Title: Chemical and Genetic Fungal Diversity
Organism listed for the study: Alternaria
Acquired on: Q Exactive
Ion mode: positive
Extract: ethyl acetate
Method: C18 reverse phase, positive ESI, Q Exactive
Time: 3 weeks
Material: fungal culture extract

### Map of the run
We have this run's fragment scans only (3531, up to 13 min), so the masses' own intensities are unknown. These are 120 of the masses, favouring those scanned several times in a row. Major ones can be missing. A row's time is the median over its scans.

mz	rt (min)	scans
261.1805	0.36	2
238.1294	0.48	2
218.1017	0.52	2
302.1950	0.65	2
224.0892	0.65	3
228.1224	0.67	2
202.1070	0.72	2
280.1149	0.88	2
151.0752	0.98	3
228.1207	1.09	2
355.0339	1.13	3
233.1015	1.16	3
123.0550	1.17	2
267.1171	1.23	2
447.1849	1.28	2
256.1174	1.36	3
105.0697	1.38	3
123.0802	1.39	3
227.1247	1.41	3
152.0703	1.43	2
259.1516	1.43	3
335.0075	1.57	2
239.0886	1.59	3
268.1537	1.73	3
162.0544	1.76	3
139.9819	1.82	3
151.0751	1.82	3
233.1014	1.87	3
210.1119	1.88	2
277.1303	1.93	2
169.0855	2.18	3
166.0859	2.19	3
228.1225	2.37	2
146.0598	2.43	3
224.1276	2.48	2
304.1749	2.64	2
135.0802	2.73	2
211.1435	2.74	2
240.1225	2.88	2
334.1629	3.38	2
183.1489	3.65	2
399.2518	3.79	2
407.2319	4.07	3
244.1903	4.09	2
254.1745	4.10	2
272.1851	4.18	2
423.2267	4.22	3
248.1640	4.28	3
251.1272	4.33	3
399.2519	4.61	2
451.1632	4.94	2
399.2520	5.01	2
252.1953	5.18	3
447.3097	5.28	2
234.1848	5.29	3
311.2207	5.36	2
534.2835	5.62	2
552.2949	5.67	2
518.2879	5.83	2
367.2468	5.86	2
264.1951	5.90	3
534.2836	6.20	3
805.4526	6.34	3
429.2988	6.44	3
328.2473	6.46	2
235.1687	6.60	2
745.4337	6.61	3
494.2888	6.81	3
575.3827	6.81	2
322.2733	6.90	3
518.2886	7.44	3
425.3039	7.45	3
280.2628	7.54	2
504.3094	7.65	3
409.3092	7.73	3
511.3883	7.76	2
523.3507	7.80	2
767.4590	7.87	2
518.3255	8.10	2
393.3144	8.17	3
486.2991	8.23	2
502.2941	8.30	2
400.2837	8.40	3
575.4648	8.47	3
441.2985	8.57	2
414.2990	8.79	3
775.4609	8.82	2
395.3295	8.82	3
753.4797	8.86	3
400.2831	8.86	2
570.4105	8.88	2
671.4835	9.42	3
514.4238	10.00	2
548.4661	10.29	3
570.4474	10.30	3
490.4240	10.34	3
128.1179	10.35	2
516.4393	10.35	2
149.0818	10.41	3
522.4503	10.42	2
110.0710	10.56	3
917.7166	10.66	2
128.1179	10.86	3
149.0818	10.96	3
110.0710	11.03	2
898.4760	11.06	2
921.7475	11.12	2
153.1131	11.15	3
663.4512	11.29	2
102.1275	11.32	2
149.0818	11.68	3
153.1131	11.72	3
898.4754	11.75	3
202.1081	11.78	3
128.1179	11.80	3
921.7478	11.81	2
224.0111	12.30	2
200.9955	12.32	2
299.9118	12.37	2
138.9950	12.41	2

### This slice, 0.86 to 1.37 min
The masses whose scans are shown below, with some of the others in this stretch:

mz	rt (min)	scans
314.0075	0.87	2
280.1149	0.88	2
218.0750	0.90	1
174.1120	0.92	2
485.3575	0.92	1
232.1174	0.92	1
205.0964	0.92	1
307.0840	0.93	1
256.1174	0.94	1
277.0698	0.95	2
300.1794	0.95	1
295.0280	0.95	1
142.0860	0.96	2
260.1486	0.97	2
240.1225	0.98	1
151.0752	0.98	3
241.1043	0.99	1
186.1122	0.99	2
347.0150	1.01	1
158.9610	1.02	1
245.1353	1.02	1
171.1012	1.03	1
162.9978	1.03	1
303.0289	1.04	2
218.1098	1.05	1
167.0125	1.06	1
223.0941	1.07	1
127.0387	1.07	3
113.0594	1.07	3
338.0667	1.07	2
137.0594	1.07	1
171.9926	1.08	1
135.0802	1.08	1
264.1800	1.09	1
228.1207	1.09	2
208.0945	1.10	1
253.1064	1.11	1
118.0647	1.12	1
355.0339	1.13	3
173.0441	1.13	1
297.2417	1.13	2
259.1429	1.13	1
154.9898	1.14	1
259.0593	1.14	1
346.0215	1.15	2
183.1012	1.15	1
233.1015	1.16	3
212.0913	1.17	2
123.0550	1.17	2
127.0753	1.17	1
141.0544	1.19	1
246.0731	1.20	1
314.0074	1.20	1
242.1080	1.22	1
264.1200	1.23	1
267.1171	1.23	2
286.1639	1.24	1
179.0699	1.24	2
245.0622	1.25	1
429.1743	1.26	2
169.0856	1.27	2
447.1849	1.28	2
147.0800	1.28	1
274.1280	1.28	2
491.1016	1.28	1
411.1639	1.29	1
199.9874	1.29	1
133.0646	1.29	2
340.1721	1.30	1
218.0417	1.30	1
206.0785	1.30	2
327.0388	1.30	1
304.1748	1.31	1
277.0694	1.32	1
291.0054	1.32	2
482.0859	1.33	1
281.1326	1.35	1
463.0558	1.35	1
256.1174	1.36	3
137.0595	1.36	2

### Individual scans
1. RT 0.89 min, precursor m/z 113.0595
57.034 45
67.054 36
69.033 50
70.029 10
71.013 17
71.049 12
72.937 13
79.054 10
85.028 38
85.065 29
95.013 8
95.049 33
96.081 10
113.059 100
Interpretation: Composition C6H9O2+; not identified further.
Annotated peaks: m/z 113.059 C6H9O2+ precursor | m/z 95.049 C6H7O+ loss of H2O | m/z 85.065 C5H9O+ loss of CO | m/z 85.028 C4H5O2+ loss of C2H4 | m/z 71.049 C4H7O+ loss of C2H2O | m/z 71.013 C3H3O2+ loss of C3H6 | m/z 69.033 C4H5O+ loss of C2H4O | m/z 67.054 C5H7+ loss of CH2O2 | m/z 57.034 C3H5O+ loss of C3H4O

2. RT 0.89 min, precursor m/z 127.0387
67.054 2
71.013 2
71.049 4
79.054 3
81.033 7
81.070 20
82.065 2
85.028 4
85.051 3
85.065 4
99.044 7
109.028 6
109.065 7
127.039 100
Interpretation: Composition C6H7O3+; not identified further.

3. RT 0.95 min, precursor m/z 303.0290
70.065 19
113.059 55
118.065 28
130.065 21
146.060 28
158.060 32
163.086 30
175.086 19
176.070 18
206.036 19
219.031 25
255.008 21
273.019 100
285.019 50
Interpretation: C12H13Cl2N2O3+; most likely C12H12Cl2N2O3 as [M+H]+. No structure assigned.
Annotated peaks: m/z 285.019 C12H11Cl2N2O2+ loss of H2O | m/z 273.019 C11H11Cl2N2O2+ loss of CH2O | m/z 255.008 C11H9Cl2N2O+ loss of CH4O2 | m/z 219.031 C11H8ClN2O+ | m/z 206.036 C11H9ClNO+ loss of CH4ClNO2 | m/z 176.070 C10H10NO2+ | m/z 175.086 C10H11N2O+ | m/z 163.086 C9H11N2O+ | m/z 158.060 C10H8NO+ | m/z 146.060 C9H8NO+ | m/z 130.065 C9H8N+ | m/z 118.065 C8H8N+ | m/z 113.059 C6H9O2+ | m/z 70.065 C4H8N+

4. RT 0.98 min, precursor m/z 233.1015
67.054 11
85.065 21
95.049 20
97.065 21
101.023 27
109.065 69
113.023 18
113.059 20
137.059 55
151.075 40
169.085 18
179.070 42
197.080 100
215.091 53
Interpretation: Composition C10H17O6+; not identified further.
Annotated peaks: m/z 215.091 C10H15O5+ loss of H2O | m/z 197.080 C10H13O4+ loss of 2 H2O | m/z 179.070 C10H11O3+ loss of 3 H2O | m/z 169.085 C9H13O3+ loss of CH2O2 + H2O | m/z 151.075 C9H11O2+ | m/z 137.059 C8H9O2+ | m/z 113.059 C6H9O2+ | m/z 113.023 C5H5O3+ | m/z 109.065 C7H9O+ | m/z 101.023 C4H5O3+ | m/z 97.065 C6H9O+ | m/z 95.049 C6H7O+ | m/z 85.065 C5H9O+ | m/z 67.054 C5H7+
Possible structures for C10H16O6 [M+H]+ (probability): CC1CC2OC2C(O)C(O)C(O)CC(=O)O1: 17% | not listed: 83%

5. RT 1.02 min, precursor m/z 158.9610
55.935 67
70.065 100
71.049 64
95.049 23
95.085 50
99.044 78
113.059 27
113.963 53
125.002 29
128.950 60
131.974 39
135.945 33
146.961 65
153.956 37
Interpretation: Probably not a sample metabolite as such: iron adduct ion, FeC3H5NO3+.

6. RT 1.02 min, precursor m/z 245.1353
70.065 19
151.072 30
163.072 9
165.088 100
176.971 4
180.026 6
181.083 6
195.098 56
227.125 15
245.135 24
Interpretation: Ion formula probably C8H17N6O3+.
Annotated peaks: m/z 245.135 C8H17N6O3+ precursor | m/z 227.125 C8H15N6O2+ loss of H2O | m/z 195.098 C7H11N6O+ | m/z 181.083 C6H9N6O+ | m/z 165.088 C6H9N6+ | m/z 163.072 C6H7N6+ | m/z 70.065 C4H8N+

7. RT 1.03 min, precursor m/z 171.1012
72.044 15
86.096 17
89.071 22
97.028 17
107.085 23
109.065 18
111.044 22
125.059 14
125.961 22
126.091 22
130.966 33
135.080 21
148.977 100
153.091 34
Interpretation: Neutral losses: H2O to 153.091, 2 H2O to 135.080, C2H6O to 125.059, CH2O2 + H2O to 107.085. By mass alone: 126.091 C7H12NO+, 125.059 C7H9O2+, 111.044 C6H7O2+, 109.065 C7H9O+, 107.085 C8H11+, 97.028 C5H5O2+.

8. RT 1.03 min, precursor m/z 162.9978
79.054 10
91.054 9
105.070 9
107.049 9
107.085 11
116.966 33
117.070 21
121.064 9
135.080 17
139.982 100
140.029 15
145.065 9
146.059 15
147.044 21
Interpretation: No confident match or formula.

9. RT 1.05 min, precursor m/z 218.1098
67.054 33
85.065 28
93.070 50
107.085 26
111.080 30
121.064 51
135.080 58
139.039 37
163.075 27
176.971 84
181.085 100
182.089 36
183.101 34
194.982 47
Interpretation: C10H17O5+; most likely C10H16O5 as [M+H]+. No structure assigned. The selected precursor is its M+1 isotope peak.

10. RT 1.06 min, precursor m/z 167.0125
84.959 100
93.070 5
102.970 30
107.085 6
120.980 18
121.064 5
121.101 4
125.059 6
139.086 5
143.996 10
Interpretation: Likely inorganic or metal-containing ion.

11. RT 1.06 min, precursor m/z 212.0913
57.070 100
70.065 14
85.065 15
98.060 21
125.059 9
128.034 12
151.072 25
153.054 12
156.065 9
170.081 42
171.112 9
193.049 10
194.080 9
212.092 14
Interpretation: Composition C10H14NO4+; not identified further.
Annotated peaks: m/z 212.092 C10H14NO4+ precursor | m/z 194.080 C10H12NO3+ loss of H2O | m/z 170.081 C8H12NO3+ loss of C2H2O | m/z 156.065 C7H10NO3+ loss of C3H4O | m/z 153.054 C8H9O3+ loss of C2H5NO | m/z 128.034 C5H6NO3+ loss of C5H8O | m/z 125.059 C7H9O2+ loss of C3H5NO2 | m/z 98.060 C5H8NO+ | m/z 85.065 C5H9O+ | m/z 70.065 C4H8N+ | m/z 57.070 C4H9+

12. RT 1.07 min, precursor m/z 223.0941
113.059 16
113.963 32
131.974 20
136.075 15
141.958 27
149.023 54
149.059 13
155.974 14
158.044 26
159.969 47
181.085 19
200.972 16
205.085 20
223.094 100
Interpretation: By mass alone: 113.059 C6H9O2+.

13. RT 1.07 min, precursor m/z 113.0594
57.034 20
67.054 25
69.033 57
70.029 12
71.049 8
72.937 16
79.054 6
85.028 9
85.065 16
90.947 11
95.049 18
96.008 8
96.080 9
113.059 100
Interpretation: Composition C6H9O2+; not identified further.
Annotated peaks: m/z 113.059 C6H9O2+ precursor | m/z 95.049 C6H7O+ loss of H2O | m/z 85.065 C5H9O+ loss of CO | m/z 85.028 C4H5O2+ loss of C2H4 | m/z 71.049 C4H7O+ loss of C2H2O | m/z 69.033 C4H5O+ loss of C2H4O | m/z 67.054 C5H7+ loss of CH2O2 | m/z 57.034 C3H5O+ loss of C3H4O
Possible structures for C6H10O3 [M+H-H2O]+ (probability): (Hydroxyethyl)methacrylate, C=C(C)C(=O)OCCO: 14% | not listed: 86%

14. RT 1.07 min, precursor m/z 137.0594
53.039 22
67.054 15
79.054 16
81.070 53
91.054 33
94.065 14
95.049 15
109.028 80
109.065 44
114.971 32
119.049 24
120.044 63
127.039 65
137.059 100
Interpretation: Composition C8H9O2+; not identified further.
Annotated peaks: m/z 137.059 C8H9O2+ precursor | m/z 119.049 C8H7O+ loss of H2O | m/z 109.065 C7H9O+ loss of CO | m/z 109.028 C6H5O2+ loss of C2H4 | m/z 95.049 C6H7O+ loss of C2H2O | m/z 91.054 C7H7+ loss of CH2O2 | m/z 81.070 C6H9+ loss of C2O2 | m/z 79.054 C6H7+ loss of C2H2O2 | m/z 67.054 C5H7+ loss of C3H2O2 | m/z 53.039 C4H5+ loss of C4H4O2
Possible structures for C8H10O3 [M+H-H2O]+ (probability): Hydroxytyrosol, OCCc1ccc(O)c(O)c1: 12% | not listed: 88%

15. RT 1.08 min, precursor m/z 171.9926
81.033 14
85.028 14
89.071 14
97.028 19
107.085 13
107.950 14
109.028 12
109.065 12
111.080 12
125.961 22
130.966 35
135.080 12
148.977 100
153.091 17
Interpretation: Probably not a sample metabolite as such: iron adduct ion, FeC4H8N2O2+. This scan alone may not settle the call.

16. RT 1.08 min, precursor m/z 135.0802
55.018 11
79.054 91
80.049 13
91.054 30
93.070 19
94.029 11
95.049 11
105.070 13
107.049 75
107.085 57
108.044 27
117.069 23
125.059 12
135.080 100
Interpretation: Composition C9H11O+; not identified further.
Annotated peaks: m/z 135.080 C9H11O+ precursor | m/z 117.069 C9H9+ loss of H2O | m/z 107.085 C8H11+ loss of CO | m/z 107.049 C7H7O+ loss of C2H4 | m/z 105.070 C8H9+ loss of CH2O | m/z 95.049 C6H7O+ loss of C3H4 | m/z 93.070 C7H9+ loss of C2H2O | m/z 91.054 C7H7+ loss of C2H4O | m/z 79.054 C6H7+ loss of C3H4O | m/z 55.018 C3H3O+ loss of C6H8

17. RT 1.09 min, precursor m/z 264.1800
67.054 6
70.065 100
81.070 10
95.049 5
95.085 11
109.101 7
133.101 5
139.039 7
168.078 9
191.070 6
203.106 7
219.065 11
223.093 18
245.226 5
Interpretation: Composition C12H26NO5+; not identified further. This ion alone may not settle the call.
Annotated peaks: m/z 139.039 C7H7O3+ | m/z 133.101 C10H13+ | m/z 109.101 C8H13+ | m/z 95.085 C7H11+ | m/z 95.049 C6H7O+ | m/z 81.070 C6H9+ | m/z 70.065 C4H8N+ | m/z 67.054 C5H7+

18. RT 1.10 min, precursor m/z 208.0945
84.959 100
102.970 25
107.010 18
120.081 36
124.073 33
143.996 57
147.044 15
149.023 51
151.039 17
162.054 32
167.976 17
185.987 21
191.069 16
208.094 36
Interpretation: Ion formula probably C9H15NNaO3+. This ion alone may not settle the call. Much of the strong signal is not assigned to this ion.

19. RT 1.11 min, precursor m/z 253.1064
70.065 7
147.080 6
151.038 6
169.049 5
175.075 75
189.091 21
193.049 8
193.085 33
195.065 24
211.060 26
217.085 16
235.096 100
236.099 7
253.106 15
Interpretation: C13H17O5+; most likely C13H16O5 as [M+H]+. No structure assigned.
Annotated peaks: m/z 253.106 C13H17O5+ precursor | m/z 235.096 C13H15O4+ loss of H2O | m/z 217.085 C13H13O3+ loss of 2 H2O | m/z 211.060 C10H11O5+ loss of C3H6 | m/z 195.065 C10H11O4+ loss of C3H6O | m/z 193.085 C11H13O3+ loss of C2H4O2 | m/z 193.049 C10H9O4+ loss of C3H8O | m/z 189.091 C12H13O2+ loss of CH2O2 + H2O | m/z 175.075 C11H11O2+ loss of C2H6O3 | m/z 169.049 C8H9O4+ loss of C5H8O | m/z 151.038 C8H7O3+ | m/z 147.080 C10H11O+

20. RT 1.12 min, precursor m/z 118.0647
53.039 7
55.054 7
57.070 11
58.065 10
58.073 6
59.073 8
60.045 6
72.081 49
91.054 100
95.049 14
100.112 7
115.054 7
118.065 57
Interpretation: Ion formula probably C8H8N+. Likely class: Benzene and substituted derivatives.
Annotated peaks: m/z 118.065 C8H8N+ precursor | m/z 91.054 C7H7+ loss of HCN | m/z 53.039 C4H5+ loss of C4H3N

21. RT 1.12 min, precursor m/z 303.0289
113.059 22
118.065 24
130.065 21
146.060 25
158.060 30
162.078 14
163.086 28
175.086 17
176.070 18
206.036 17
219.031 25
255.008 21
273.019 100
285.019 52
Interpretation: C12H13Cl2N2O3+; most likely C12H12Cl2N2O3 as [M+H]+. No structure assigned.
Annotated peaks: m/z 285.019 C12H11Cl2N2O2+ loss of H2O | m/z 273.019 C11H11Cl2N2O2+ loss of CH2O | m/z 255.008 C11H9Cl2N2O+ loss of CH4O2 | m/z 219.031 C11H8ClN2O+ | m/z 206.036 C11H9ClNO+ loss of CH4ClNO2 | m/z 176.070 C10H10NO2+ | m/z 175.086 C10H11N2O+ | m/z 163.086 C9H11N2O+ | m/z 162.078 C9H10N2O+• | m/z 158.060 C10H8NO+ | m/z 146.060 C9H8NO+ | m/z 130.065 C9H8N+ | m/z 118.065 C8H8N+ | m/z 113.059 C6H9O2+

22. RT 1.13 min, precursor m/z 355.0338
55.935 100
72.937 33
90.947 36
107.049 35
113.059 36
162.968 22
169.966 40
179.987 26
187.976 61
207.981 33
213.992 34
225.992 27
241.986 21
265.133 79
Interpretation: Likely inorganic or metal-containing ion.

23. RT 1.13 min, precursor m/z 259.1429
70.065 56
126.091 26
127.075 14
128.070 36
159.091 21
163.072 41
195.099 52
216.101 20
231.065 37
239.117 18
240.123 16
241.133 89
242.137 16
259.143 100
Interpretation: Neutral losses: H2O to 241.133. By mass alone: 159.091 C10H11N2+, 128.070 C6H10NO2+, 127.075 C7H11O2+, 126.091 C7H12NO+, 70.065 C4H8N+. Often a marker: 159.091 (tryptophan immonium), 70.065 (proline immonium); isomers are possible.

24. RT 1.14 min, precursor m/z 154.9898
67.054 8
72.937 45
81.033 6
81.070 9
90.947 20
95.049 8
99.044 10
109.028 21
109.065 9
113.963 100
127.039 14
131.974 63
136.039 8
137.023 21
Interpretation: Probably not a sample metabolite as such: iron adduct ion, FeC4H7N2O+.

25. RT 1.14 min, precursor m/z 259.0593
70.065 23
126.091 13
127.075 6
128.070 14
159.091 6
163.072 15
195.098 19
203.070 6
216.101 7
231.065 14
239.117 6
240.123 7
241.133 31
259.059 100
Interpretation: Neutral losses: CO to 231.065. By mass alone: 128.070 C6H10NO2+, 126.091 C7H12NO+, 70.065 C4H8N+. Often a marker: 70.065 (proline immonium); isomers are possible.

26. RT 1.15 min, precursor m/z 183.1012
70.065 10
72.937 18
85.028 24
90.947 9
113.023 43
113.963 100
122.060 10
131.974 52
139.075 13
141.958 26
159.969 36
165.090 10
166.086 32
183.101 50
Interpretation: Composition C10H15O3+; not identified further. This scan alone may not settle the call. Much of the strong signal is not assigned to this ion.

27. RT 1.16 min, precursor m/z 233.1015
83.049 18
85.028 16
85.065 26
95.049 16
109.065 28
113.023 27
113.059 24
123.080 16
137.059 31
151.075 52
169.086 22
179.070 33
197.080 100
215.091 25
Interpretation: Composition C10H17O6+; not identified further.
Annotated peaks: m/z 215.091 C10H15O5+ loss of H2O | m/z 197.080 C10H13O4+ loss of 2 H2O | m/z 179.070 C10H11O3+ loss of 3 H2O | m/z 169.086 C9H13O3+ loss of CH2O2 + H2O | m/z 151.075 C9H11O2+ | m/z 137.059 C8H9O2+ | m/z 123.080 C8H11O+ | m/z 113.059 C6H9O2+ | m/z 113.023 C5H5O3+ | m/z 109.065 C7H9O+ | m/z 95.049 C6H7O+ | m/z 85.065 C5H9O+ | m/z 85.028 C4H5O2+ | m/z 83.049 C5H7O+
Possible structures for C10H16O6 [M+H]+ (probability): CC1CC2OC2C(O)C(O)C(O)CC(=O)O1: 18% | not listed: 82%

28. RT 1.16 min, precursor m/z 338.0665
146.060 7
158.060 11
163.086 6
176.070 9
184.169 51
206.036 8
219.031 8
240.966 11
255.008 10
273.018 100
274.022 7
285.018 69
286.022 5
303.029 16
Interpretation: C12H18Cl2N3O4+; most likely C12H14Cl2N2O4 as [M+NH4]+. No structure assigned. Likely class: Benzene and substituted derivatives.
Annotated peaks: m/z 303.029 C12H13Cl2N2O3+ loss of H2O + NH3 | m/z 285.018 C12H11Cl2N2O2+ loss of 2 H2O + NH3 | m/z 273.018 C11H11Cl2N2O2+ | m/z 255.008 C11H9Cl2N2O+ | m/z 219.031 C11H8ClN2O+ | m/z 206.036 C11H9ClNO+ | m/z 176.070 C10H10NO2+ | m/z 163.086 C9H11N2O+ | m/z 158.060 C10H8NO+ | m/z 146.060 C9H8NO+
Possible structures for C12H14Cl2N2O4 [M+NH4]+ (probability): NC(=O)c1ccc(C(O)C(CO)NC(=O)C(Cl)Cl)cc1: 18% | O=CNc1ccc(C(O)C(CO)NC(=O)C(Cl)Cl)cc1 (in silico): 12% | not listed: 70%

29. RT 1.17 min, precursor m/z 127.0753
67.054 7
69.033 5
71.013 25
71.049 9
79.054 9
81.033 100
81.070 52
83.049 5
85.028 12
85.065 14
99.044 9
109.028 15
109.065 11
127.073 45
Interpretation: Composition C7H11O2+; not identified further.
Annotated peaks: m/z 109.065 C7H9O+ loss of H2O | m/z 99.044 C5H7O2+ loss of C2H4 | m/z 85.065 C5H9O+ loss of C2H2O | m/z 85.028 C4H5O2+ loss of C3H6 | m/z 83.049 C5H7O+ loss of C2H4O | m/z 81.070 C6H9+ loss of CH2O2 | m/z 81.033 C5H5O+ loss of C2H6O | m/z 79.054 C6H7+ loss of CH4O2 | m/z 71.049 C4H7O+ loss of C3H4O | m/z 71.013 C3H3O2+ loss of C4H8 | m/z 69.033 C4H5O+ loss of C3H6O | m/z 67.054 C5H7+ loss of C2H4O2

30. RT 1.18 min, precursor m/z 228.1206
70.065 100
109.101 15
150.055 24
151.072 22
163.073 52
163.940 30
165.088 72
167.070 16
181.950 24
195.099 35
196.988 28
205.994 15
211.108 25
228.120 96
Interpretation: Ion formula probably C9H19NNaO4+. This ion alone may not settle the call.
Annotated peaks: m/z 228.120 C9H19NNaO4+ precursor | m/z 165.088 C8H14NaO2+ loss of CH5NO2 | m/z 151.072 C7H12NaO2+ loss of C2H7NO2 | m/z 109.101 C8H13+ | m/z 70.065 C4H8N+

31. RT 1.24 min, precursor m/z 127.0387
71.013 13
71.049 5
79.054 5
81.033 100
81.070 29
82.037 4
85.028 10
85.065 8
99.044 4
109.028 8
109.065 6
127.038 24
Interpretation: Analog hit: 3,4-dihydroxyphenylglycol | OCC(O)c1ccc(O)c(O)c1 | [M+H-H2O]+ | delta -26.0157 | -C2H2. Ion formula C6H7O3+. The link is tentative.
Annotated peaks: m/z 127.038 C6H7O3+ precursor | m/z 109.028 C6H5O2+ loss of H2O | m/z 99.044 C5H7O2+ loss of CO | m/z 85.028 C4H5O2+ loss of C2H2O | m/z 81.033 C5H5O+ loss of CH2O2 | m/z 71.049 C4H7O+ loss of C2O2

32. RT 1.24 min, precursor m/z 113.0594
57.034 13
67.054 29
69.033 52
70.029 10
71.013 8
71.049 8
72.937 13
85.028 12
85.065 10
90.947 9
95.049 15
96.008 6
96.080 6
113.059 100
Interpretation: Composition C6H9O2+; not identified further.
Annotated peaks: m/z 113.059 C6H9O2+ precursor | m/z 95.049 C6H7O+ loss of H2O | m/z 85.065 C5H9O+ loss of CO | m/z 85.028 C4H5O2+ loss of C2H4 | m/z 71.049 C4H7O+ loss of C2H2O | m/z 71.013 C3H3O2+ loss of C3H6 | m/z 69.033 C4H5O+ loss of C2H4O | m/z 67.054 C5H7+ loss of CH2O2 | m/z 57.034 C3H5O+ loss of C3H4O
Possible structures for C6H10O3 [M+H-H2O]+ (probability): (Hydroxyethyl)methacrylate, C=C(C)C(=O)OCCO: 14% | not listed: 86%

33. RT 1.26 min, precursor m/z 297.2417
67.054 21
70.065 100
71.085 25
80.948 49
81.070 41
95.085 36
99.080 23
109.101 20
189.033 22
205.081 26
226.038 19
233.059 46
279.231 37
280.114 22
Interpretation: Neutral losses: H2O to 279.231. By mass alone: 109.101 C8H13+, 99.080 C6H11O+, 95.085 C7H11+, 81.070 C6H9+, 71.085 C5H11+, 70.065 C4H8N+, 67.054 C5H7+. Often a marker: 70.065 (proline immonium); isomers are possible.

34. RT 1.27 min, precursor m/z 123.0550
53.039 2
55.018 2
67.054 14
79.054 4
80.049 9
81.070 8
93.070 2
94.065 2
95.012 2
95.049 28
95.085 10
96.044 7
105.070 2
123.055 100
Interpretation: Composition C6H7N2O+; not identified further.

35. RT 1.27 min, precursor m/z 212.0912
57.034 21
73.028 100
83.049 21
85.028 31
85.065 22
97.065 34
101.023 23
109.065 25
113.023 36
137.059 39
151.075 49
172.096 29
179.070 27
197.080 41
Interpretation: Composition C10H14NO4+; not identified further.
Annotated peaks: m/z 151.075 C9H11O2+ loss of CH3NO2 | m/z 137.059 C8H9O2+ loss of C2H5NO2 | m/z 113.023 C5H5O3+ loss of C5H9NO | m/z 109.065 C7H9O+ | m/z 101.023 C4H5O3+ | m/z 97.065 C6H9O+ | m/z 85.065 C5H9O+ | m/z 85.028 C4H5O2+ | m/z 83.049 C5H7O+ | m/z 73.028 C3H5O2+ | m/z 57.034 C3H5O+

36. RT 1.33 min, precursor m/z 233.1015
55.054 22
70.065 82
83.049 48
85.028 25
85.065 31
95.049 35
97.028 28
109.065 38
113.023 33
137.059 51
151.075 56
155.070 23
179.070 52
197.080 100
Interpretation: Neutral losses: 2 H2O to 197.080, 3 H2O to 179.070. By mass alone: 155.070 C8H11O3+, 113.023 C5H5O3+, 109.065 C7H9O+, 97.028 C5H5O2+, 95.049 C6H7O+, 85.065 C5H9O+, 85.028 C4H5O2+, 83.049 C5H7O+, 70.065 C4H8N+, 55.054 C4H7+. Often a marker: 70.065 (proline immonium); isomers are possible.

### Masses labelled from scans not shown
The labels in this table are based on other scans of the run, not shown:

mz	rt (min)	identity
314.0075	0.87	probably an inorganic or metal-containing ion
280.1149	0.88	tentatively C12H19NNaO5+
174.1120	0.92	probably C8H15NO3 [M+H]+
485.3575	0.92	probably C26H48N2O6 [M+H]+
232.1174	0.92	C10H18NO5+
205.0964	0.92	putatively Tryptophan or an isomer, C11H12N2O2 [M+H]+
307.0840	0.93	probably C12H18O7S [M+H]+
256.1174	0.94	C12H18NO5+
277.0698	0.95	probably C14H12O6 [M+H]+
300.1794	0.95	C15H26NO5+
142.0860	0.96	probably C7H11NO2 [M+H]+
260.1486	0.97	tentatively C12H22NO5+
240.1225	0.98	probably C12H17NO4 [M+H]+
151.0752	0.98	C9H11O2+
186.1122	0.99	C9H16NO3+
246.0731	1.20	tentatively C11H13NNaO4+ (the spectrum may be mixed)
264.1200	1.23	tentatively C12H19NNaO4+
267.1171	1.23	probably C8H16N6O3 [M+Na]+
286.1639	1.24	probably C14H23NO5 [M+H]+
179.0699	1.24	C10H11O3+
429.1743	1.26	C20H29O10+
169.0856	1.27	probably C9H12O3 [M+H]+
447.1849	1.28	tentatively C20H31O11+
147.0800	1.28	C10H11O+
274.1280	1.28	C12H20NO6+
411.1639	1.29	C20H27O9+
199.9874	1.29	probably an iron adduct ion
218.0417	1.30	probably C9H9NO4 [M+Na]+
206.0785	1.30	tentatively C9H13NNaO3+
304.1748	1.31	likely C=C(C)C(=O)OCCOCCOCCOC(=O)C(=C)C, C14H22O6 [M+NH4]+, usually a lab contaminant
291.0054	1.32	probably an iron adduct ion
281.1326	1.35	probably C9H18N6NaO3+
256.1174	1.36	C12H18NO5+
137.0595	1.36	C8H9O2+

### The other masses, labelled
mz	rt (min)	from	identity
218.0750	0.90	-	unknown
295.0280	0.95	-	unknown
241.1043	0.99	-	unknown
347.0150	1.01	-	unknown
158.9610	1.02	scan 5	probably an iron adduct ion
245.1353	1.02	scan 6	tentatively C8H17N6O3+
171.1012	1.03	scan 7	unknown
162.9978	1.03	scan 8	unknown
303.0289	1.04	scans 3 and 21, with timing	probably [M+H-H2O]+ of the molecule that gives 338.0667 (C12H14Cl2N2O4)
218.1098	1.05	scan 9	perhaps an isotope peak of C10H17O5+
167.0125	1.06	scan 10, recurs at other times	probably an inorganic or metal-containing ion (perhaps background, or a peak's tail)
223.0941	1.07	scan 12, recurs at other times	unknown (perhaps background, or a peak's tail)
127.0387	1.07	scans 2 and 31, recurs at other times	probably C6H7O3+ (perhaps background, or a peak's tail)
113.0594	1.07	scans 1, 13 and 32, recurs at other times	C6H9O2+ (perhaps background, or a peak's tail)
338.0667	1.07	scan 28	probably C12H14Cl2N2O4 [M+NH4]+
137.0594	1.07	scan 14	C8H9O2+
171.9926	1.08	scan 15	probably an iron adduct ion
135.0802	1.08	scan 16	C9H11O+
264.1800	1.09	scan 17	probably C12H26NO5+
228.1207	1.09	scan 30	tentatively C9H19NNaO4+
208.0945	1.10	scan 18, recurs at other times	tentatively C9H15NNaO3+ (the spectrum may be mixed) (perhaps background, or a peak's tail)
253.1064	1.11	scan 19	probably C13H16O5 [M+H]+
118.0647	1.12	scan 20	tentatively C8H8N+
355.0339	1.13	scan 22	probably an inorganic or metal-containing ion
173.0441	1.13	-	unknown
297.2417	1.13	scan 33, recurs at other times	unknown (perhaps background, or a peak's tail)
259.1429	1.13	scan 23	unknown
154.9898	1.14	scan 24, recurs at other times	probably an iron adduct ion (perhaps background, or a peak's tail)
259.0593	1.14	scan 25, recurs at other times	unknown (perhaps background, or a peak's tail)
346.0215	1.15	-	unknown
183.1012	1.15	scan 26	probably C10H15O3+ (the spectrum may be mixed)
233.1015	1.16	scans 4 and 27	C10H17O6+
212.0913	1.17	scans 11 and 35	C10H14NO4+
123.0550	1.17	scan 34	probably C6H7N2O+
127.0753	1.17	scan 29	C7H11O2+
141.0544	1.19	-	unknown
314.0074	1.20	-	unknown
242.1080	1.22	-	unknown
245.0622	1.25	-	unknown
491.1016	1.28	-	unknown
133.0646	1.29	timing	probably [M+H-2H2O]+ of the molecule that gives 169.0856 (C9H12O3)
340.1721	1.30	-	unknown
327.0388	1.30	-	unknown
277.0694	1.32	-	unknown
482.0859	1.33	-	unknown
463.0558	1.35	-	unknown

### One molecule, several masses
- At 1.07 min, 2 masses probably come from one molecule, C12H14Cl2N2O4: 338.0667 [M+NH4]+ and 303.0289 [M+H-H2O]+.
- At 1.27 min, 2 masses probably come from one molecule, C9H12O3: 169.0856 [M+H]+ and 133.0646 [M+H-2H2O]+.